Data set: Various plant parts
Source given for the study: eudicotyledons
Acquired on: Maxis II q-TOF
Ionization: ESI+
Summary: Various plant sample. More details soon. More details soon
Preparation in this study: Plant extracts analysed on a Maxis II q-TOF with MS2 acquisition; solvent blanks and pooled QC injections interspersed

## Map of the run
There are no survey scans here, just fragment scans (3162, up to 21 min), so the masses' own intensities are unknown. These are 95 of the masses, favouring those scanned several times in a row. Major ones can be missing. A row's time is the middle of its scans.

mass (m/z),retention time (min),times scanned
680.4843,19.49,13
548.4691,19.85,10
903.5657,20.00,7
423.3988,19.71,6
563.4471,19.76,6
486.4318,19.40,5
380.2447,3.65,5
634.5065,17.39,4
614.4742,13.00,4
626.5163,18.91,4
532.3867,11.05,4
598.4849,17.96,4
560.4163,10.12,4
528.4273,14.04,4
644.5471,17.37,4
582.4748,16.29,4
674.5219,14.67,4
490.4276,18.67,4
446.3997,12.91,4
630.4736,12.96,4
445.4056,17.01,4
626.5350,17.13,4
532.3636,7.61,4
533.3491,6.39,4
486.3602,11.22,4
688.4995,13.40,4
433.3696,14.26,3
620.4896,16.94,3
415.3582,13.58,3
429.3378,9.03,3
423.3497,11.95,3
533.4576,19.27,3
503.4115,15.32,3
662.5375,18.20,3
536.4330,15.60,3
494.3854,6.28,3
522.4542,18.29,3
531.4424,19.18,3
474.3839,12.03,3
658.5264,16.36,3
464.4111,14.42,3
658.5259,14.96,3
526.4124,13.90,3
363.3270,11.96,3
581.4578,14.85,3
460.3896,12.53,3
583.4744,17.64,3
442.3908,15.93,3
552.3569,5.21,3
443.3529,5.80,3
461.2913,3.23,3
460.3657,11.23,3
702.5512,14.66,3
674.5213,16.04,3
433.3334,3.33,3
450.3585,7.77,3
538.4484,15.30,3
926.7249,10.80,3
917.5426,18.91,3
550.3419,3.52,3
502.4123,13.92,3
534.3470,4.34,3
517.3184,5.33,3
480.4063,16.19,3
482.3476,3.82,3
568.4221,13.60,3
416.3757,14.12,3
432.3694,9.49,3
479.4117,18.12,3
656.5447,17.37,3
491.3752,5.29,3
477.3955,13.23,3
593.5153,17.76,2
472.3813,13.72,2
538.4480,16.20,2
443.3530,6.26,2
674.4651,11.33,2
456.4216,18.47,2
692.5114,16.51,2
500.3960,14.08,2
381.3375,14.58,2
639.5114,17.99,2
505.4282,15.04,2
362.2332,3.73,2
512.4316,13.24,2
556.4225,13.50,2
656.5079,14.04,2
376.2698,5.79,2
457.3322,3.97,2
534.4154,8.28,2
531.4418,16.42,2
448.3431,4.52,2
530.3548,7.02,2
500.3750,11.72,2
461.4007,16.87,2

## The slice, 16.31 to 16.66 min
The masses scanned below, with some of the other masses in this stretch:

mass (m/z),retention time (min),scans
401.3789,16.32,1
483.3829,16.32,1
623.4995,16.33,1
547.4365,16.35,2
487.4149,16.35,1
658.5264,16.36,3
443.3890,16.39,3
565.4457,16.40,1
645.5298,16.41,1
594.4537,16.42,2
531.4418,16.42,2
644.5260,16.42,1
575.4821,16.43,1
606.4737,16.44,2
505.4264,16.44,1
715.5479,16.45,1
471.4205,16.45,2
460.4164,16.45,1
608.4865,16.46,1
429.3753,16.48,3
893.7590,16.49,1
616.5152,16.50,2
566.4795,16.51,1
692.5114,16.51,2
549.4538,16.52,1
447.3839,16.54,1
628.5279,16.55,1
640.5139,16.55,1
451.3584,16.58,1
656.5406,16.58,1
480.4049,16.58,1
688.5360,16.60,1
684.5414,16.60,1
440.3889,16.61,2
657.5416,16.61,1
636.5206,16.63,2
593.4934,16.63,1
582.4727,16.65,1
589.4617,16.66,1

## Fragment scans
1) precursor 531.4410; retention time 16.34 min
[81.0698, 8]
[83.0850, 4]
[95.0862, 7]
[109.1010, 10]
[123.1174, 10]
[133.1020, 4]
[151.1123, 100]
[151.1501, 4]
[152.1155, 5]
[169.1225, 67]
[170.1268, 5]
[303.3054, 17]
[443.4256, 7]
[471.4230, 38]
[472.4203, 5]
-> Composition C34H59O4+; not identified further. (p = 0.95).
Peaks: 471.4230 = C32H55O2+ loss of C2H4O2; 443.4256 = C31H55O+ loss of C3H4O3; 303.3054 = C22H39+; 169.1225 = C10H17O2+; 151.1123 = C10H15O+; 109.1010 = C8H13+; 95.0862 = C7H11+; 83.0850 = C6H11+; 81.0698 = C6H9+

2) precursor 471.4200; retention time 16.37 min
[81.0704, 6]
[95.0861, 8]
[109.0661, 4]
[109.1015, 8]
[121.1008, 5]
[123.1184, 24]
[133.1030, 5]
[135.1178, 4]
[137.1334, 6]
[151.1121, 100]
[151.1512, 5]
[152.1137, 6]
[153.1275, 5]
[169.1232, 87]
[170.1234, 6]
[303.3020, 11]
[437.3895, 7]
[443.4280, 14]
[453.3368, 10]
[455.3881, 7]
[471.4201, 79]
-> Tentative composition C32H55O2+. (p = 0.65).
Peaks: 471.4201 = C32H55O2+ (precursor); 455.3881 = C31H51O2+ loss of CH4; 443.4280 = C31H55O+ loss of CO; 169.1232 = C10H17O2+; 153.1275 = C10H17O+; 151.1121 = C10H15O+; 137.1334 = C10H17+; 109.1015 = C8H13+; 109.0661 = C7H9O+; 95.0861 = C7H11+; 81.0704 = C6H9+

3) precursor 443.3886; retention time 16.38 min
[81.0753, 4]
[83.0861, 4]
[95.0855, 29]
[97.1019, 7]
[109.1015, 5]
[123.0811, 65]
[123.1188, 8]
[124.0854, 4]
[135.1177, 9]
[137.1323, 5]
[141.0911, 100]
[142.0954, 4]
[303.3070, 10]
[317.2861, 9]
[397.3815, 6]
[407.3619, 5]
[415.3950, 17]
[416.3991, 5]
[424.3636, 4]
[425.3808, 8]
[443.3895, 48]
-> Composition C30H51O2+; not identified further. (p = 0.99).
Peaks: 443.3895 = C30H51O2+ (precursor); 425.3808 = C30H49O+ loss of H2O; 415.3950 = C29H51O+ loss of CO; 317.2861 = C22H37O+; 303.3070 = C22H39+; 141.0911 = C8H13O2+; 137.1323 = C10H17+; 123.0811 = C8H11O+; 109.1015 = C8H13+; 97.1019 = C7H13+; 95.0855 = C7H11+; 83.0861 = C6H11+

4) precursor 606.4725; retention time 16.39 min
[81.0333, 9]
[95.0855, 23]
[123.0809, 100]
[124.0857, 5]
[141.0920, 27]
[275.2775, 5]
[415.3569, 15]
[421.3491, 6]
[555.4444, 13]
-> By mass alone: 141.0920 C8H13O2+, 95.0855 C7H11+. No formula scored well. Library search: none.

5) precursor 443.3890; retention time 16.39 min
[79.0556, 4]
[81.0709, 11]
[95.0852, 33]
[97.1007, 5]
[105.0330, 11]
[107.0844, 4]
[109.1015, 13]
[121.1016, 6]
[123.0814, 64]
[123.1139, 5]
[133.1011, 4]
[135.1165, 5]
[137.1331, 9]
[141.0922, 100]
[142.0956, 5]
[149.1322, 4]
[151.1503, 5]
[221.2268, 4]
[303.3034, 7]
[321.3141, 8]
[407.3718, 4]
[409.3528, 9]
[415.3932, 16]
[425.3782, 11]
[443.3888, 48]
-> Composition C30H51O2+; not identified further. (p = 0.99).
Peaks: 443.3888 = C30H51O2+ (precursor); 425.3782 = C30H49O+ loss of H2O; 415.3932 = C29H51O+ loss of CO; 221.2268 = C16H29+; 141.0922 = C8H13O2+; 137.1331 = C10H17+; 123.0814 = C8H11O+; 109.1015 = C8H13+; 105.0330 = C7H5O+; 97.1007 = C7H13+; 95.0852 = C7H11+; 81.0709 = C6H9+; 79.0556 = C6H7+

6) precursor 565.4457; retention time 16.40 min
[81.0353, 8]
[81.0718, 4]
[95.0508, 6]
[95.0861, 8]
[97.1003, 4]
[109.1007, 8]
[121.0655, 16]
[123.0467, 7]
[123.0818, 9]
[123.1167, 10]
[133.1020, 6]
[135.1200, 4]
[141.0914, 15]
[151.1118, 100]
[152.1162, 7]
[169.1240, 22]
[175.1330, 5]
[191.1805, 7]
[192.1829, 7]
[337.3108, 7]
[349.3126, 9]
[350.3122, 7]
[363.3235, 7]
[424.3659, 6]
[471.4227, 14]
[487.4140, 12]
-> By mass alone: 169.1240 C10H17O2+, 123.0818 C8H11O+, 95.0861 C7H11+. No formula scored well. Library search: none.

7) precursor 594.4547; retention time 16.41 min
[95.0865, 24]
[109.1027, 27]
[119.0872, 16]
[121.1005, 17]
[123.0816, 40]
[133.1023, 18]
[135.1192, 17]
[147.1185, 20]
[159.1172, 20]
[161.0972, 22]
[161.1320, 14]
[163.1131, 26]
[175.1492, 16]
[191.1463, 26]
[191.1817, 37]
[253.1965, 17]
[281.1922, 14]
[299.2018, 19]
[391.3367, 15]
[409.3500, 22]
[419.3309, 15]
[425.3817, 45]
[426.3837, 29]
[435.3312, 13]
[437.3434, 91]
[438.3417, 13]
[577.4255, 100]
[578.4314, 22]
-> C38H60NO4+; most likely C38H56O4 as [M+NH4]+. No structure assigned. (p = 0.97).
Peaks: 577.4255 = C38H57O4+ loss of NH3; 437.3434 = C30H45O2+; 425.3817 = C30H49O+; 419.3309 = C30H43O+; 409.3500 = C29H45O+; 391.3367 = C29H43+; 299.2018 = C20H27O2+; 281.1922 = C20H25O+; 253.1965 = C19H25+; 163.1131 = C11H15O+; 161.0972 = C11H13O+; 123.0816 = C8H11O+; 95.0865 = C7H11+

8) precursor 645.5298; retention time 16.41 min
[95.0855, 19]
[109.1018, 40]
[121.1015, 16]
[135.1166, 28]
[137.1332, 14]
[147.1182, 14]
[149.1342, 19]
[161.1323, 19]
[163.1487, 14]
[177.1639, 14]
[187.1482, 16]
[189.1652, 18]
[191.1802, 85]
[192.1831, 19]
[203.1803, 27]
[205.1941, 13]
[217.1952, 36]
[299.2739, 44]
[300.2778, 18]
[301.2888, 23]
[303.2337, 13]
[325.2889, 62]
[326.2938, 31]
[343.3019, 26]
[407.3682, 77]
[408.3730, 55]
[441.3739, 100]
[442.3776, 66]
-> C40H70NO5+; most likely C40H66O5 as [M+NH4]+. No structure assigned. What was isolated is the M+1 isotope of that ion. (p = 0.87)

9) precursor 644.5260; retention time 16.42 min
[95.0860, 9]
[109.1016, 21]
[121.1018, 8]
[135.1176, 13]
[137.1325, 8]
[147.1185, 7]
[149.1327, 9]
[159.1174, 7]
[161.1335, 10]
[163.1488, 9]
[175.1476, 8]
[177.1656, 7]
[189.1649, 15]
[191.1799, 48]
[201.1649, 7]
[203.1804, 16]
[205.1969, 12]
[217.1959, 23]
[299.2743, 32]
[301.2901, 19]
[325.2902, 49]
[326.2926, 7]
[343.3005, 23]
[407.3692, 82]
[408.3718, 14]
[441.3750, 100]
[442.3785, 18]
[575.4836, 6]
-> C40H70NO5+; most likely C40H66O5 as [M+NH4]+. No structure assigned. (p = 0.99).
Peaks: 441.3750 = C30H49O2+; 407.3692 = C30H47+; 343.3005 = C24H39O+; 325.2902 = C24H37+; 301.2901 = C22H37+; 299.2743 = C22H35+; 217.1959 = C16H25+; 205.1969 = C15H25+; 203.1804 = C15H23+; 201.1649 = C15H21+; 191.1799 = C14H23+; 189.1649 = C14H21+; 177.1656 = C13H21+; 137.1325 = C10H17+; 109.1016 = C8H13+; 95.0860 = C7H11+

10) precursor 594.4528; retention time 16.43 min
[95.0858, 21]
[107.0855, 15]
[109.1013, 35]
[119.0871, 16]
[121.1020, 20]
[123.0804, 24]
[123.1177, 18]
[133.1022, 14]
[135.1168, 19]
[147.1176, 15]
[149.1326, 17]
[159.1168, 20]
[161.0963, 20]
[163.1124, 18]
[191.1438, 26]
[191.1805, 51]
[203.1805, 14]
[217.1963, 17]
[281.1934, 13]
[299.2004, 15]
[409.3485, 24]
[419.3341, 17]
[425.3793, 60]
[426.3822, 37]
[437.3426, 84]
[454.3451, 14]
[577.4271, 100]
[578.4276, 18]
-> C38H60NO4+; most likely C38H56O4 as [M+NH4]+. No structure assigned. (p = 0.97).
Peaks: 577.4271 = C38H57O4+ loss of NH3; 454.3451 = C30H46O3+•; 437.3426 = C30H45O2+; 425.3793 = C30H49O+; 419.3341 = C30H43O+; 409.3485 = C29H45O+; 299.2004 = C20H27O2+; 217.1963 = C16H25+; 203.1805 = C15H23+; 191.1805 = C14H23+; 191.1438 = C13H19O+; 163.1124 = C11H15O+; 161.0963 = C11H13O+; 123.0804 = C8H11O+; 119.0871 = C9H11+; 109.1013 = C8H13+; 107.0855 = C8H11+; 95.0858 = C7H11+

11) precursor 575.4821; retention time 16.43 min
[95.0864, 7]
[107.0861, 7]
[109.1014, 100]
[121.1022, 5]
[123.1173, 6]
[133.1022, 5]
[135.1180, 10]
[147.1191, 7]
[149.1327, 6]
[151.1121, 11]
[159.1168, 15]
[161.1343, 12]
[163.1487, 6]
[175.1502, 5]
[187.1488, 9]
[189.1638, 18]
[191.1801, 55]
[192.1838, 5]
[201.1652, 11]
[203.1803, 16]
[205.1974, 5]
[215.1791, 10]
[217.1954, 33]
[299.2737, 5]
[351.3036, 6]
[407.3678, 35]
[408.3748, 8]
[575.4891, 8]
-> Tentative composition C40H63O2+. (p = 0.76).
Peaks: 575.4891 = C40H63O2+ (precursor); 407.3678 = C30H47+; 351.3036 = C26H39+; 299.2737 = C22H35+; 217.1954 = C16H25+; 215.1791 = C16H23+; 203.1803 = C15H23+; 201.1652 = C15H21+; 191.1801 = C14H23+; 189.1638 = C14H21+; 187.1488 = C14H19+; 151.1121 = C10H15O+; 109.1014 = C8H13+; 107.0861 = C8H11+; 95.0864 = C7H11+

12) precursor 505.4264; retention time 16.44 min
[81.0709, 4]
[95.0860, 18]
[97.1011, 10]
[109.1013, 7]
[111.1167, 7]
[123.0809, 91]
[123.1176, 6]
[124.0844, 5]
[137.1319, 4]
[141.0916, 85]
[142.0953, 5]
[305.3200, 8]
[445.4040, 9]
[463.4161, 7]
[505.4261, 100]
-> Tentative composition C32H57O4+. (p = 0.72).
Peaks: 505.4261 = C32H57O4+ (precursor); 463.4161 = C30H55O3+ loss of C2H2O; 445.4040 = C30H53O2+ loss of C2H4O2; 305.3200 = C22H41+; 141.0916 = C8H13O2+; 137.1319 = C10H17+; 123.0809 = C8H11O+; 111.1167 = C8H15+; 109.1013 = C8H13+; 97.1011 = C7H13+; 95.0860 = C7H11+; 81.0709 = C6H9+

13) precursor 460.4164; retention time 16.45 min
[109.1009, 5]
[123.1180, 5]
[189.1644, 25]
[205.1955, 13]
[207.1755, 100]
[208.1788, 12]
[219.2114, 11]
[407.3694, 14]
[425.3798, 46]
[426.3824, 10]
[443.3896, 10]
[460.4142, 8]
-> C30H54NO2+; most likely C30H50O2 as [M+NH4]+. No structure assigned. (p = 0.99).
Peaks: 460.4142 = C30H54NO2+ (precursor); 443.3896 = C30H51O2+ loss of NH3; 425.3798 = C30H49O+ loss of H2O + NH3; 407.3694 = C30H47+ loss of 2 H2O + NH3; 219.2114 = C16H27+; 207.1755 = C14H23O+; 205.1955 = C15H25+; 189.1644 = C14H21+; 109.1009 = C8H13+

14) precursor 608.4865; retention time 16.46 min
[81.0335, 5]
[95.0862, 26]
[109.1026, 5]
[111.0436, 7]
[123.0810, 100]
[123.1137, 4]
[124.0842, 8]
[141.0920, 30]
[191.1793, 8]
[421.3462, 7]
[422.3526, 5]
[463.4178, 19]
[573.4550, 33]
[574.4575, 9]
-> Tentative composition C36H66NO6+. A better scan would help confirm this. (p = 0.71).
Peaks: 573.4550 = C36H61O5+ loss of H2O + NH3; 463.4178 = C30H55O3+; 191.1793 = C14H23+; 141.0920 = C8H13O2+; 123.0810 = C8H11O+; 111.0436 = C6H7O2+; 109.1026 = C8H13+; 95.0862 = C7H11+; 81.0335 = C5H5O+

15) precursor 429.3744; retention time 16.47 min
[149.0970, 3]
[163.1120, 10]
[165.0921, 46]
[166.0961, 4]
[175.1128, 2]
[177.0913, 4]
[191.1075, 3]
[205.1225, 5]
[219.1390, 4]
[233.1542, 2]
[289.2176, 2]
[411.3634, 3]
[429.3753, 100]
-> Composition C29H49O2+; not identified further. (p = 0.99).
Peaks: 429.3753 = C29H49O2+ (precursor); 411.3634 = C29H47O+ loss of H2O; 289.2176 = C19H29O2+; 233.1542 = C15H21O2+; 219.1390 = C14H19O2+; 205.1225 = C13H17O2+; 191.1075 = C12H15O2+; 177.0913 = C11H13O2+; 175.1128 = C12H15O+; 165.0921 = C10H13O2+; 163.1120 = C11H15O+; 149.0970 = C10H13O+

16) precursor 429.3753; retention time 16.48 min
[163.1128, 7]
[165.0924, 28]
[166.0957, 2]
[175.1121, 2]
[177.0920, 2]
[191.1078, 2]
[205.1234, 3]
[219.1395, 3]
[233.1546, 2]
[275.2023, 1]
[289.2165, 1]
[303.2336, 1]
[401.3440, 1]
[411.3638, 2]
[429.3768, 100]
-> Composition C29H49O2+; not identified further. (p = 0.99).
Peaks: 429.3768 = C29H49O2+ (precursor); 411.3638 = C29H47O+ loss of H2O; 401.3440 = C27H45O2+ loss of C2H4; 303.2336 = C20H31O2+; 289.2165 = C19H29O2+; 275.2023 = C18H27O2+; 233.1546 = C15H21O2+; 219.1395 = C14H19O2+; 205.1234 = C13H17O2+; 191.1078 = C12H15O2+; 177.0920 = C11H13O2+; 175.1121 = C12H15O+; 165.0924 = C10H13O2+; 163.1128 = C11H15O+

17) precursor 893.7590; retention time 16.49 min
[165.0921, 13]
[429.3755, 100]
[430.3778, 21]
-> Composition C58H101O6+; not identified further. (p = 0.97).
Peaks: 429.3755 = C29H49O2+; 165.0921 = C10H13O2+

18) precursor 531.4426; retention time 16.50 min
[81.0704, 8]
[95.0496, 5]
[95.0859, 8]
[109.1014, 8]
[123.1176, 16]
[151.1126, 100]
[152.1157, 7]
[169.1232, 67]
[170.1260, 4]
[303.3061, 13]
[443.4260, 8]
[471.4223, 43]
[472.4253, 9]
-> Composition C34H59O4+; not identified further. (p = 0.95).
Peaks: 471.4223 = C32H55O2+ loss of C2H4O2; 443.4260 = C31H55O+ loss of C3H4O3; 303.3061 = C22H39+; 169.1232 = C10H17O2+; 151.1126 = C10H15O+; 109.1014 = C8H13+; 95.0859 = C7H11+; 95.0496 = C6H7O+; 81.0704 = C6H9+

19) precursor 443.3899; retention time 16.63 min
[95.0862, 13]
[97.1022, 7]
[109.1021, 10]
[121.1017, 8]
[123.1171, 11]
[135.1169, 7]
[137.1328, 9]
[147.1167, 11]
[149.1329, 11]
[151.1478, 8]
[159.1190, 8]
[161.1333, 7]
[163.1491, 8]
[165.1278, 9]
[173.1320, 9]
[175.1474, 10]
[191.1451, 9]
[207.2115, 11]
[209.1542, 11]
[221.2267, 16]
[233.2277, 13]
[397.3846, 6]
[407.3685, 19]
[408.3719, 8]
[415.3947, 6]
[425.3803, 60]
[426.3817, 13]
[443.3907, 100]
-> Composition C30H51O2+; not identified further. (p = 1.00).
Peaks: 443.3907 = C30H51O2+ (precursor); 425.3803 = C30H49O+ loss of H2O; 415.3947 = C29H51O+ loss of CO; 407.3685 = C30H47+ loss of 2 H2O; 397.3846 = C29H49+ loss of CH2O2; 233.2277 = C17H29+; 221.2267 = C16H29+; 209.1542 = C13H21O2+; 207.2115 = C15H27+; 191.1451 = C13H19O+; 173.1320 = C13H17+; 165.1278 = C11H17O+; 151.1478 = C11H19+; 137.1328 = C10H17+; 109.1021 = C8H13+; 97.1022 = C7H13+; 95.0862 = C7H11+

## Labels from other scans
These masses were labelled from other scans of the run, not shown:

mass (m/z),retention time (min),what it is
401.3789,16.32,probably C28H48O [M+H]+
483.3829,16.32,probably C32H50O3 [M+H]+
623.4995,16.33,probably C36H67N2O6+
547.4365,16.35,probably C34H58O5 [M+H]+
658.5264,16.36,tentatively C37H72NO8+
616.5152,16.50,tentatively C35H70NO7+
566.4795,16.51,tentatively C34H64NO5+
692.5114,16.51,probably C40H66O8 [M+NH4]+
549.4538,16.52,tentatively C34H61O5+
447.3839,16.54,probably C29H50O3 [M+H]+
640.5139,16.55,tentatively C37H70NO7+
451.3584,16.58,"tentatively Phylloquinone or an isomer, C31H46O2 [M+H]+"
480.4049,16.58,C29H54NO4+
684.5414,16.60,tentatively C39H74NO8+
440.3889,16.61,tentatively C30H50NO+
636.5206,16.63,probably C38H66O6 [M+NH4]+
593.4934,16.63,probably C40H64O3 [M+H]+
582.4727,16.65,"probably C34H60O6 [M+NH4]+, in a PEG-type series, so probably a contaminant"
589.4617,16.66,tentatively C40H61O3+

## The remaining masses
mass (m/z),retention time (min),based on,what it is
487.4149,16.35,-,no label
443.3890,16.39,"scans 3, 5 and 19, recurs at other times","C30H51O2+ (perhaps background, or a peak's tail)"
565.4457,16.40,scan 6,no label
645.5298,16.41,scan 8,perhaps an isotope peak of C40H70NO5+
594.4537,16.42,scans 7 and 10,probably C38H56O4 [M+NH4]+
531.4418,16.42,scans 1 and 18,C34H59O4+
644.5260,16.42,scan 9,probably C40H66O5 [M+NH4]+
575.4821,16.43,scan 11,tentatively C40H63O2+
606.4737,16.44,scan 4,no label
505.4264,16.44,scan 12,tentatively C32H57O4+
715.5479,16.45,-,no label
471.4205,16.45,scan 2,tentatively C32H55O2+
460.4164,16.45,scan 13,probably C30H50O2 [M+NH4]+
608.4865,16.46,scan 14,tentatively C36H66NO6+
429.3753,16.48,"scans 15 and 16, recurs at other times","C29H49O2+ (perhaps background, or a peak's tail)"
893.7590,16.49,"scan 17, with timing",probably [2M+H]+ of the molecule that gives 447.3839 (C29H50O3)
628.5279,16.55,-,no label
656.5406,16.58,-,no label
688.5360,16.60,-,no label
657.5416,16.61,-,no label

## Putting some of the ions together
- At 16.54 min, 2 masses probably come from one molecule, C29H50O3: 447.3839 [M+H]+ and 893.7590 [2M+H]+.